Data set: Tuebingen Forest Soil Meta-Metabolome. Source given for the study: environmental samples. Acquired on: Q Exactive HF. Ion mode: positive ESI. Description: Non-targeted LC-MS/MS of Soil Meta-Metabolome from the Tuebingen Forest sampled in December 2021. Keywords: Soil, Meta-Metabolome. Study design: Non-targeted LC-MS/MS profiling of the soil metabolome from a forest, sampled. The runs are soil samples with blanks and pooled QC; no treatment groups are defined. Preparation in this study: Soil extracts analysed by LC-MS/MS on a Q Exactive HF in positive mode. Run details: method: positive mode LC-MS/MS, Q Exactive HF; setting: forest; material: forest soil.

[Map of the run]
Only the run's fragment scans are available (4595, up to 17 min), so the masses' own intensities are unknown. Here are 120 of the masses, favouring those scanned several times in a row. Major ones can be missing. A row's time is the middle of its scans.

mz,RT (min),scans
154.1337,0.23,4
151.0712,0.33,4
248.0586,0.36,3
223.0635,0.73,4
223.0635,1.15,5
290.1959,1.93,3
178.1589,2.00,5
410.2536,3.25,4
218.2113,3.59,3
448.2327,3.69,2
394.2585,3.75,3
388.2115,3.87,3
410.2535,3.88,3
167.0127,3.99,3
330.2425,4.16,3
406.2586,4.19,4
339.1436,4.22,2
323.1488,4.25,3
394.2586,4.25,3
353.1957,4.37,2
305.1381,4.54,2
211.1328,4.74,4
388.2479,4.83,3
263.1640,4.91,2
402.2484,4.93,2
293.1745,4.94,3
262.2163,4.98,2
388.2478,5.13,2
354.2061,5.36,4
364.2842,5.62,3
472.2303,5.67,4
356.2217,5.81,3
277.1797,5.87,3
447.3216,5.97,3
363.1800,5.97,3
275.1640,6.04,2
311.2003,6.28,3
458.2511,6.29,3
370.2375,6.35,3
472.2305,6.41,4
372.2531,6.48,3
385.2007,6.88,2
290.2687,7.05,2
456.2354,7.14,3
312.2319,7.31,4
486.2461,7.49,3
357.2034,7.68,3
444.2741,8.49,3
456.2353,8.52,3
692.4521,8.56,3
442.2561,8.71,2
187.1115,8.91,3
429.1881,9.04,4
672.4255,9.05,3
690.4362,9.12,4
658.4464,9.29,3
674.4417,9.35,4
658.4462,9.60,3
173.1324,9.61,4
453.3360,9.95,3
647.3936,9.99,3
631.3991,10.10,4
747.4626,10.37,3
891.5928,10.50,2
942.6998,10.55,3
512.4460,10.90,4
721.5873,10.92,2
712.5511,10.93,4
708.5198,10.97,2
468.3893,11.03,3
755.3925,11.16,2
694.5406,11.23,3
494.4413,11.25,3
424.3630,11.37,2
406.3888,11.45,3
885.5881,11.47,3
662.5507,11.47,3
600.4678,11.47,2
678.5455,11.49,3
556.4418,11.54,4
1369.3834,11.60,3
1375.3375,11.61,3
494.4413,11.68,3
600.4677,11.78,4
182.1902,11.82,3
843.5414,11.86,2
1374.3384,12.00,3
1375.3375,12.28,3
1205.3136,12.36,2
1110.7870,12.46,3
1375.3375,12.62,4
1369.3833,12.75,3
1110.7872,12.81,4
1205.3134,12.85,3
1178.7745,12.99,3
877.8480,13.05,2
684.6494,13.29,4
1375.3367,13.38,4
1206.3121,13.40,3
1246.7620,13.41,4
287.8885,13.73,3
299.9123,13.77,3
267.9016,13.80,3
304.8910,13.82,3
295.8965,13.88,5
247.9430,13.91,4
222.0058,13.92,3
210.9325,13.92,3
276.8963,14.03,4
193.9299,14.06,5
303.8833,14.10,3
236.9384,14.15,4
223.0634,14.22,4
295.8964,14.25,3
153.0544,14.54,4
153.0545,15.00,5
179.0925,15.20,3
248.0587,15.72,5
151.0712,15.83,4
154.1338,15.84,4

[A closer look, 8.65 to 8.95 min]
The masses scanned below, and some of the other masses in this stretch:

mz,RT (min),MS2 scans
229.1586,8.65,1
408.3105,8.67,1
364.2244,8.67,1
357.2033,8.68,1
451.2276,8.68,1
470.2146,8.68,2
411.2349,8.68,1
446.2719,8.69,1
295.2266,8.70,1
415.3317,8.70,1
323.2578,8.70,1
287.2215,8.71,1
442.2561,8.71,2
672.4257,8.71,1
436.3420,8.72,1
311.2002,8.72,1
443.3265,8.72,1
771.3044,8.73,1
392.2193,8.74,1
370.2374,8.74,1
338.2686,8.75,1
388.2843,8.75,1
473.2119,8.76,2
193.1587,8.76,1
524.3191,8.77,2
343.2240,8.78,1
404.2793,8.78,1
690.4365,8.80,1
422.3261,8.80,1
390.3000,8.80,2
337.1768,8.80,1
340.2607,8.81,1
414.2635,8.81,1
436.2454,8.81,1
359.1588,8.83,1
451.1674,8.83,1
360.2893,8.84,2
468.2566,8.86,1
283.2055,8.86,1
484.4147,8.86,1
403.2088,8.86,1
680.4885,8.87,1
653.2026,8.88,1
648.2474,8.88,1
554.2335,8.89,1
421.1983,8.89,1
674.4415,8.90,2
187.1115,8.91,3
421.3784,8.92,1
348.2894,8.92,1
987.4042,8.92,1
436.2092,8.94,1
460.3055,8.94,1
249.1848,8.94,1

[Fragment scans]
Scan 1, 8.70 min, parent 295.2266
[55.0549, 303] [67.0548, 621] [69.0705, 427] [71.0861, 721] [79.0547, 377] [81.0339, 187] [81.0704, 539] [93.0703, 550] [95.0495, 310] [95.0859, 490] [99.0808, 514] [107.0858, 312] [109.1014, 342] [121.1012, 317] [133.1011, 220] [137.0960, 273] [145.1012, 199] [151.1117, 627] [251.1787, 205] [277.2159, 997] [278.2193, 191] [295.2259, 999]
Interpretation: Composition C18H31O3+; not identified further.
Annotated peaks: 55.0549 C4H7+; 67.0548 C5H7+; 69.0705 C5H9+; 71.0861 C5H11+; 79.0547 C6H7+; 81.0339 C5H5O+; 81.0704 C6H9+; 93.0703 C7H9+; 95.0495 C6H7O+; 95.0859 C7H11+; 99.0808 C6H11O+; 107.0858 C8H11+; 109.1014 C8H13+; 137.0960 C9H13O+; 151.1117 C10H15O+; 277.2159 C18H29O2+; 295.2259 C18H31O3+ (precursor)

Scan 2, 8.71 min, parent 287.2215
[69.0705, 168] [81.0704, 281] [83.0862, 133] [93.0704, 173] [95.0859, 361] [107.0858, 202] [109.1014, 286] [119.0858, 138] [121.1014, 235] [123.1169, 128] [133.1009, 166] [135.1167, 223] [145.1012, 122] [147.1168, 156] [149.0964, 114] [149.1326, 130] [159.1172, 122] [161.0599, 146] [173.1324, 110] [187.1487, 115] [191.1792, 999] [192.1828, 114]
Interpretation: Ion C16H31O4+, likely [M+H]+ of C16H30O4; structure open.
Annotated peaks: 69.0705 C5H9+; 81.0704 C6H9+; 83.0862 C6H11+; 93.0704 C7H9+; 95.0859 C7H11+; 107.0858 C8H11+; 109.1014 C8H13+; 119.0858 C9H11+; 123.1169 C9H15+; 149.0964 C10H13O+; 149.1326 C11H17+; 187.1487 C14H19+; 191.1792 C14H23+

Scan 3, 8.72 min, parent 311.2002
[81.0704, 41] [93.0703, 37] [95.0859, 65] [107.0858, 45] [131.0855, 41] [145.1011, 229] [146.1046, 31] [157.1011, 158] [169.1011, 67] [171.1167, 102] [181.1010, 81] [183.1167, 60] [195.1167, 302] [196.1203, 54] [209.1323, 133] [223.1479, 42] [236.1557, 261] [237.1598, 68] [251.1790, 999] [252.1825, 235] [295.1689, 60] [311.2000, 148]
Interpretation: Composition C21H27O2+; not identified further.
Annotated peaks: 81.0704 C6H9+; 95.0859 C7H11+; 107.0858 C8H11+; 157.1011 C12H13+; 169.1011 C13H13+; 181.1010 C14H13+; 183.1167 C14H15+; 195.1167 C15H15+; 209.1323 C16H17+; 223.1479 C17H19+; 236.1557 C18H20+•; 251.1790 C19H23+; 295.1689 C20H23O2+; 311.2000 C21H27O2+ (precursor)
Chance of each structure: Methyl 7,15-dihydroxydehydroabietate, COC(=O)C1(C)CCCC2(C)c3ccc(C(C)(C)O)cc3C(O)CC12 as [M+H-2H2O]+, p=10%; COC(=O)C1(C)CCCC2(C)C1=CC(O)c1cc(C(C)C)ccc12 as [M+H-H2O]+, p=10%; not listed, p=80%

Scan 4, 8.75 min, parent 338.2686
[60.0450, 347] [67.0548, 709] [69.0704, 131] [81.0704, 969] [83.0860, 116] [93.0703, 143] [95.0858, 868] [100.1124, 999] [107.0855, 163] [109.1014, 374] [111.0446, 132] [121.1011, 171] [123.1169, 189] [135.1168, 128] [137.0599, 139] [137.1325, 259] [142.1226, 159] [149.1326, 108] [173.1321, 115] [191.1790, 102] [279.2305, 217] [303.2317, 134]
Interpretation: Composition C20H36NO3+; not identified further.
Annotated peaks: 60.0450 C2H6NO+; 67.0548 C5H7+; 69.0704 C5H9+; 81.0704 C6H9+; 83.0860 C6H11+; 93.0703 C7H9+; 95.0858 C7H11+; 100.1124 C6H14N+; 107.0855 C8H11+; 109.1014 C8H13+; 111.0446 C6H7O2+; 123.1169 C9H15+; 137.0599 C8H9O2+; 137.1325 C10H17+; 142.1226 C8H16NO+; 149.1326 C11H17+; 191.1790 C14H23+; 303.2317 C20H31O2+

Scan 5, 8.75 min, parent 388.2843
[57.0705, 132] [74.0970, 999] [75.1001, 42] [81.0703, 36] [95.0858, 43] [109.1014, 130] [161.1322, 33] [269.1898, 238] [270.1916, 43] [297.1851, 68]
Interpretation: Composition C24H38NO3+; not identified further.
Annotated peaks: 57.0705 C4H9+; 74.0970 C4H12N+; 95.0858 C7H11+; 109.1014 C8H13+; 269.1898 C19H25O+

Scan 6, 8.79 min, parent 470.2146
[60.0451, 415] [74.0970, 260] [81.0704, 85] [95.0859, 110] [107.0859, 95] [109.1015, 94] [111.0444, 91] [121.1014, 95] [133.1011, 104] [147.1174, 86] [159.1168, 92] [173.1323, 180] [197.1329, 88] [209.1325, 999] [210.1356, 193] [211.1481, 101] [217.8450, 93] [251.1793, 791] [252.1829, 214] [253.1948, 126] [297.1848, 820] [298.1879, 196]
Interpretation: By mass alone: 111.0444 C6H7O2+, 109.1015 C8H13+, 107.0859 C8H11+, 95.0859 C7H11+. No formula scored well. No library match.

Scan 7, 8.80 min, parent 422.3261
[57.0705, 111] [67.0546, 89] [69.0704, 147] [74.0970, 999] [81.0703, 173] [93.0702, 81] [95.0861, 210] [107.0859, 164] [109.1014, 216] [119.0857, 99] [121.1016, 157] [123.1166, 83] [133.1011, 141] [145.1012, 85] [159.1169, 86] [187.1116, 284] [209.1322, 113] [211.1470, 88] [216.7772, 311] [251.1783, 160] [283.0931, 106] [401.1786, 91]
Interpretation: Best ion formula, uncertain: C25H44NO4+.
Annotated peaks: 57.0705 C4H9+; 67.0546 C5H7+; 69.0704 C5H9+; 81.0703 C6H9+; 93.0702 C7H9+; 95.0861 C7H11+; 107.0859 C8H11+; 109.1014 C8H13+; 119.0857 C9H11+; 123.1166 C9H15+; 187.1116 C13H15O+; 209.1322 C16H17+

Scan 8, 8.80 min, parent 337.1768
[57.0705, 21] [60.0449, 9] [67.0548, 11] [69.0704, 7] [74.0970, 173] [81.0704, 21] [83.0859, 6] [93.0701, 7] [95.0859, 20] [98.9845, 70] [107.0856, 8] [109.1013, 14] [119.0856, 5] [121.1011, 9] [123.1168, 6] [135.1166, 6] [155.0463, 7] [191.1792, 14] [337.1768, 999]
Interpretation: Composition C20H26NaO3+; not identified further. This scan alone may not settle the call.

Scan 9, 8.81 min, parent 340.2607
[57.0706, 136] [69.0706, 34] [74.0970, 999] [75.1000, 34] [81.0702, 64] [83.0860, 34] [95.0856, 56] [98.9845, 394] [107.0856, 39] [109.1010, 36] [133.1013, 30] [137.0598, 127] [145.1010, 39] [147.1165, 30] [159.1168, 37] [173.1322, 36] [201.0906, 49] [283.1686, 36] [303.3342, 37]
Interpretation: By mass alone: 137.0598 C8H9O2+, 95.0856 C7H11+, 81.0702 C6H9+. No formula scored well. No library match.

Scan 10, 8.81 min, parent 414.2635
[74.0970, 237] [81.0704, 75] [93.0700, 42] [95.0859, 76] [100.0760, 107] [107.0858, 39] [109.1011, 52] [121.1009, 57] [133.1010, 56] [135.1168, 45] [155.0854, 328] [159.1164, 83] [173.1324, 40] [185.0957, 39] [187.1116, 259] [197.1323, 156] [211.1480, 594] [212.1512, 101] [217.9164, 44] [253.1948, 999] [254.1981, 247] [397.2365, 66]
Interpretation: Best ion formula, uncertain: C25H36NO4+.
Annotated peaks: 74.0970 C4H12N+; 81.0704 C6H9+; 93.0700 C7H9+; 95.0859 C7H11+; 100.0760 C5H10NO+; 109.1011 C8H13+; 155.0854 C12H11+; 187.1116 C13H15O+; 197.1323 C15H17+; 211.1480 C16H19+; 253.1948 C19H25+; 397.2365 C25H33O4+

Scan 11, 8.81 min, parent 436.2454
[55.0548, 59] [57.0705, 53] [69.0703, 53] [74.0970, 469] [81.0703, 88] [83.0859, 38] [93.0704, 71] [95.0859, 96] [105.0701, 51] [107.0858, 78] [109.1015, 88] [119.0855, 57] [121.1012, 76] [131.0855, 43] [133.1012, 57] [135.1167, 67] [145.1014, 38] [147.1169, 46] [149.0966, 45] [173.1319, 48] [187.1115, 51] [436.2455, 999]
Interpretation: Best ion formula, uncertain: C25H35NNaO4+. Another ion of the same compound would help confirm this.
Annotated peaks: 55.0548 C4H7+; 57.0705 C4H9+; 69.0703 C5H9+; 74.0970 C4H12N+; 81.0703 C6H9+; 83.0859 C6H11+; 93.0704 C7H9+; 95.0859 C7H11+; 105.0701 C8H9+; 107.0858 C8H11+; 109.1015 C8H13+; 119.0855 C9H11+; 149.0966 C10H13O+; 187.1115 C13H15O+; 436.2455 C25H35NNaO4+ (precursor)

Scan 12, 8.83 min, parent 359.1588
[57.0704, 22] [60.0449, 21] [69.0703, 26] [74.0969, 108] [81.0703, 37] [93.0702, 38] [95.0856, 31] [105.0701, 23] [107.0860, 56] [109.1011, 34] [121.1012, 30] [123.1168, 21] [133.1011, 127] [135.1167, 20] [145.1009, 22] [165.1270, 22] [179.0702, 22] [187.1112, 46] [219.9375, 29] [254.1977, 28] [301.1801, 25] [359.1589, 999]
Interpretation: By mass alone: 165.1270 C11H17O+, 123.1168 C9H15+, 109.1011 C8H13+, 107.0860 C8H11+, 105.0701 C8H9+, 95.0856 C7H11+, 93.0702 C7H9+, 81.0703 C6H9+, 74.0969 C4H12N+, 69.0703 C5H9+. No formula scored well. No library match.

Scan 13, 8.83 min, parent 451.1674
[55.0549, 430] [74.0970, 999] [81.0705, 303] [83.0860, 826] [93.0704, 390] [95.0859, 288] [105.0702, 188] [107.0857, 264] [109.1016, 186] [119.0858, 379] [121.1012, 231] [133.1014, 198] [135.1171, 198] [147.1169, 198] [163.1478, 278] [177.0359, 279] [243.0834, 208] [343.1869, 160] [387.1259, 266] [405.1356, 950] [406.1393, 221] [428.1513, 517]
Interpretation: By mass alone: 163.1478 C12H19+, 119.0858 C9H11+, 109.1016 C8H13+, 107.0857 C8H11+, 105.0702 C8H9+, 95.0859 C7H11+, 93.0704 C7H9+, 83.0860 C6H11+. No formula scored well. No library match.

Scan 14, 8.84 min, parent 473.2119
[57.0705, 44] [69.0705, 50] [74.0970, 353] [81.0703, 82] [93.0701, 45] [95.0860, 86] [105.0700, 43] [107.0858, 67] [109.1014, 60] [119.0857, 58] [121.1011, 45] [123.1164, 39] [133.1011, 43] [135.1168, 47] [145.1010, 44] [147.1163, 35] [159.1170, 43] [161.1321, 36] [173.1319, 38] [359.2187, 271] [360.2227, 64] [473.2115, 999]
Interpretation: By mass alone: 161.1321 C12H17+, 119.0857 C9H11+, 109.1014 C8H13+, 107.0858 C8H11+, 105.0700 C8H9+, 95.0860 C7H11+, 93.0701 C7H9+, 81.0703 C6H9+. No formula scored well. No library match.

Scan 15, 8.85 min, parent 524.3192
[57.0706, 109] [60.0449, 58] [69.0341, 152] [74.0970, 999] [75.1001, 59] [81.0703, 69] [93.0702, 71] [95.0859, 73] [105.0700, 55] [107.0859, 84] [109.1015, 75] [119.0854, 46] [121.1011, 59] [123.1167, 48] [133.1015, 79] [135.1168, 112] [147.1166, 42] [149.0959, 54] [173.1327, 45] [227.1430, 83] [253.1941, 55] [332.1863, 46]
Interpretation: Best ion formula, uncertain: C26H47NNaO8+. Another ion of the same compound would help confirm this.
Annotated peaks: 57.0706 C4H9+; 60.0449 C2H6NO+; 69.0341 C4H5O+; 74.0970 C4H12N+; 81.0703 C6H9+; 93.0702 C7H9+; 95.0859 C7H11+; 105.0700 C8H9+; 107.0859 C8H11+; 109.1015 C8H13+; 119.0854 C9H11+; 123.1167 C9H15+; 149.0959 C10H13O+; 227.1430 C16H19O+

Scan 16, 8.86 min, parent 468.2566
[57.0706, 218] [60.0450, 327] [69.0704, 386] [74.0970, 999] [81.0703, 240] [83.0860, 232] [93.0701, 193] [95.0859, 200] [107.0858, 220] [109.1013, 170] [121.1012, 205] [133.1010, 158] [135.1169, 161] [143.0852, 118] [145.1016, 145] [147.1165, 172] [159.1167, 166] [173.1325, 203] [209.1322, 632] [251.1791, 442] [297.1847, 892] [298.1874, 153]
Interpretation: Best ion formula, uncertain: C22H39NNaO8+. Another ion of the same compound would help confirm this.
Annotated peaks: 57.0706 C4H9+; 60.0450 C2H6NO+; 69.0704 C5H9+; 74.0970 C4H12N+; 81.0703 C6H9+; 83.0860 C6H11+; 93.0701 C7H9+; 95.0859 C7H11+; 107.0858 C8H11+; 109.1013 C8H13+; 143.0852 C11H11+; 209.1322 C16H17+; 251.1791 C19H23+; 297.1847 C20H25O2+

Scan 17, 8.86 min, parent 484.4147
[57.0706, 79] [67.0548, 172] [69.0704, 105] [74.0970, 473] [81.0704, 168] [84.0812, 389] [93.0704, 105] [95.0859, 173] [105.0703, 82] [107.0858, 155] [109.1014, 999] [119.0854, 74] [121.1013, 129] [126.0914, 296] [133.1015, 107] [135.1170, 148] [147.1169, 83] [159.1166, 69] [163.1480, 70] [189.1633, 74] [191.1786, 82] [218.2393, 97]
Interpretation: Best ion formula, uncertain: C32H54NO2+.
Annotated peaks: 57.0706 C4H9+; 67.0548 C5H7+; 69.0704 C5H9+; 74.0970 C4H12N+; 81.0704 C6H9+; 84.0812 C5H10N+; 93.0704 C7H9+; 95.0859 C7H11+; 105.0703 C8H9+; 107.0858 C8H11+; 109.1014 C8H13+; 119.0854 C9H11+; 126.0914 C7H12NO+; 163.1480 C12H19+; 189.1633 C14H21+; 191.1786 C14H23+

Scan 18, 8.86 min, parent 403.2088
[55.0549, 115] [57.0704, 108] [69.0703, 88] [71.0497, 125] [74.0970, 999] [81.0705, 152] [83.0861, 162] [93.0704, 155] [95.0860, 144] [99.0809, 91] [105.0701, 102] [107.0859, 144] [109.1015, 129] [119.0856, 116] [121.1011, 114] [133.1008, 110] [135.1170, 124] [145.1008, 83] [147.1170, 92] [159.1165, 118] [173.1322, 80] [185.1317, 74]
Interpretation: Ion C21H32NaO6+, likely [M+Na]+ of C21H32O6; structure open.
Annotated peaks: 55.0549 C4H7+; 57.0704 C4H9+; 69.0703 C5H9+; 71.0497 C4H7O+; 81.0705 C6H9+; 83.0861 C6H11+; 93.0704 C7H9+; 95.0860 C7H11+; 99.0809 C6H11O+; 105.0701 C8H9+; 107.0859 C8H11+; 109.1015 C8H13+; 119.0856 C9H11+; 185.1317 C14H17+

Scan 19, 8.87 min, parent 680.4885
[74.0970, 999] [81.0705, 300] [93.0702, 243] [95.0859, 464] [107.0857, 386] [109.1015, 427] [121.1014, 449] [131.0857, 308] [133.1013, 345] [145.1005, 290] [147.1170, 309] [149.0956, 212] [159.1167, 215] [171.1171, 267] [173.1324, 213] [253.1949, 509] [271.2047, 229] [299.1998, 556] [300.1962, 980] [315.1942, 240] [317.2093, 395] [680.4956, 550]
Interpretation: By mass alone: 109.1015 C8H13+, 107.0857 C8H11+, 95.0859 C7H11+, 93.0702 C7H9+. No formula scored well. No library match.

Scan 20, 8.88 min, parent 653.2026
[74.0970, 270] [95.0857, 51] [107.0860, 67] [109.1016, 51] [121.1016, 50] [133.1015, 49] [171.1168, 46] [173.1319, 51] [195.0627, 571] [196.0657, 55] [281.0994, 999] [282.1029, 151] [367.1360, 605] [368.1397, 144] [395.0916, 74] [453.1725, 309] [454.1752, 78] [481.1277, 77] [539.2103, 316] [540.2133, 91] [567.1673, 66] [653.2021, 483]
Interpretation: By mass alone: 109.1016 C8H13+, 107.0860 C8H11+, 95.0857 C7H11+. No formula scored well. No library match.

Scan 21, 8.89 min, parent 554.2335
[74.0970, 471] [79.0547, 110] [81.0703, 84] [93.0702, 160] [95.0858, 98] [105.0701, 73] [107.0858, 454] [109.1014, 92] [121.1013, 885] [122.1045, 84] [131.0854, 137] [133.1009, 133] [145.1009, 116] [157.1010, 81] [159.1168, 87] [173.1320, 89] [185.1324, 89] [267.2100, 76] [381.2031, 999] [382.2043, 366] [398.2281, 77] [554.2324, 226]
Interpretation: By mass alone: 157.1010 C12H13+, 109.1014 C8H13+, 107.0858 C8H11+, 105.0701 C8H9+, 95.0858 C7H11+, 93.0702 C7H9+, 81.0703 C6H9+, 79.0547 C6H7+. No formula scored well. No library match.

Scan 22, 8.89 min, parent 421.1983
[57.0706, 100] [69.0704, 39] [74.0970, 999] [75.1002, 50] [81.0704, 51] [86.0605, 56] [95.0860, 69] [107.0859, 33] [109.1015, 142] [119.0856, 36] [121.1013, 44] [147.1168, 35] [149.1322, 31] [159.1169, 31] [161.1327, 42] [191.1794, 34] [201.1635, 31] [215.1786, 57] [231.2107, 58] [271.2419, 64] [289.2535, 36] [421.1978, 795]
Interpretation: Composition C24H30NaO5+; not identified further. Another ion of the same compound would help confirm this.

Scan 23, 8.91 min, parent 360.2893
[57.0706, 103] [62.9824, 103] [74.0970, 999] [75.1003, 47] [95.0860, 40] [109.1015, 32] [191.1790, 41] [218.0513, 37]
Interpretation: Best ion formula, uncertain: C23H38NO2+.
Annotated peaks: 57.0706 C4H9+; 74.0970 C4H12N+; 191.1790 C14H23+

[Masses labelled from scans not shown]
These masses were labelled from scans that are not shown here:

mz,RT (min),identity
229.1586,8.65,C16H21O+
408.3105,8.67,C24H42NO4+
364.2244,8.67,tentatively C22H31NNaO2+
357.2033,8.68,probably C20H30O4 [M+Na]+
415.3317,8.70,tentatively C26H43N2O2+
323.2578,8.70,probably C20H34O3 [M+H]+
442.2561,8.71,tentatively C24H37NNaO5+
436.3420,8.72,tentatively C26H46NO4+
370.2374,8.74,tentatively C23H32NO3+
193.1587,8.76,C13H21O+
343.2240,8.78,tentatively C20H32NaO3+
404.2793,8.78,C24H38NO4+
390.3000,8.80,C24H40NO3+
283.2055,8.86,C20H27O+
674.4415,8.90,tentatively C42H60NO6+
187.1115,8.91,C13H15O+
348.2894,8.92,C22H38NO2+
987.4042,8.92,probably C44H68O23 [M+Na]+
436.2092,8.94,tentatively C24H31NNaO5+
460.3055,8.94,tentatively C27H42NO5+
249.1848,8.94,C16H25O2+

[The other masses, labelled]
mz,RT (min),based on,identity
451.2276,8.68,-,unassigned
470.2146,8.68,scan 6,unassigned
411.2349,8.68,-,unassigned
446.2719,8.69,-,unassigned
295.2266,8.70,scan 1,C18H31O3+
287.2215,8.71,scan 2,probably C16H30O4 [M+H]+
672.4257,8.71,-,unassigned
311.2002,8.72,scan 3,C21H27O2+
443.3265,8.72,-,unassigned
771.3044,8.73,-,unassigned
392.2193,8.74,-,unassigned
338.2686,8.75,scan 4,C20H36NO3+
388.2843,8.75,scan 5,C24H38NO3+
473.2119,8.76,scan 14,unassigned
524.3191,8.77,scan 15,tentatively C26H47NNaO8+
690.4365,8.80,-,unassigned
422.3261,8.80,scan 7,tentatively C25H44NO4+
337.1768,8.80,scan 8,probably C20H26NaO3+
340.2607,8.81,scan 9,unassigned
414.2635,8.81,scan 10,tentatively C25H36NO4+
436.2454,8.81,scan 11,tentatively C25H35NNaO4+
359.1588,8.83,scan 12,unassigned
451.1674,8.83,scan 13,unassigned
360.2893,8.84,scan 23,tentatively C23H38NO2+
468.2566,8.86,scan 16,tentatively C22H39NNaO8+
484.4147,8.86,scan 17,tentatively C32H54NO2+
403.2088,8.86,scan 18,probably C21H32O6 [M+Na]+
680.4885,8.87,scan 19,unassigned
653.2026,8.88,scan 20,unassigned
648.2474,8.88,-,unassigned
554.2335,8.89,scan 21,unassigned
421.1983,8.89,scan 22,probably C24H30NaO5+
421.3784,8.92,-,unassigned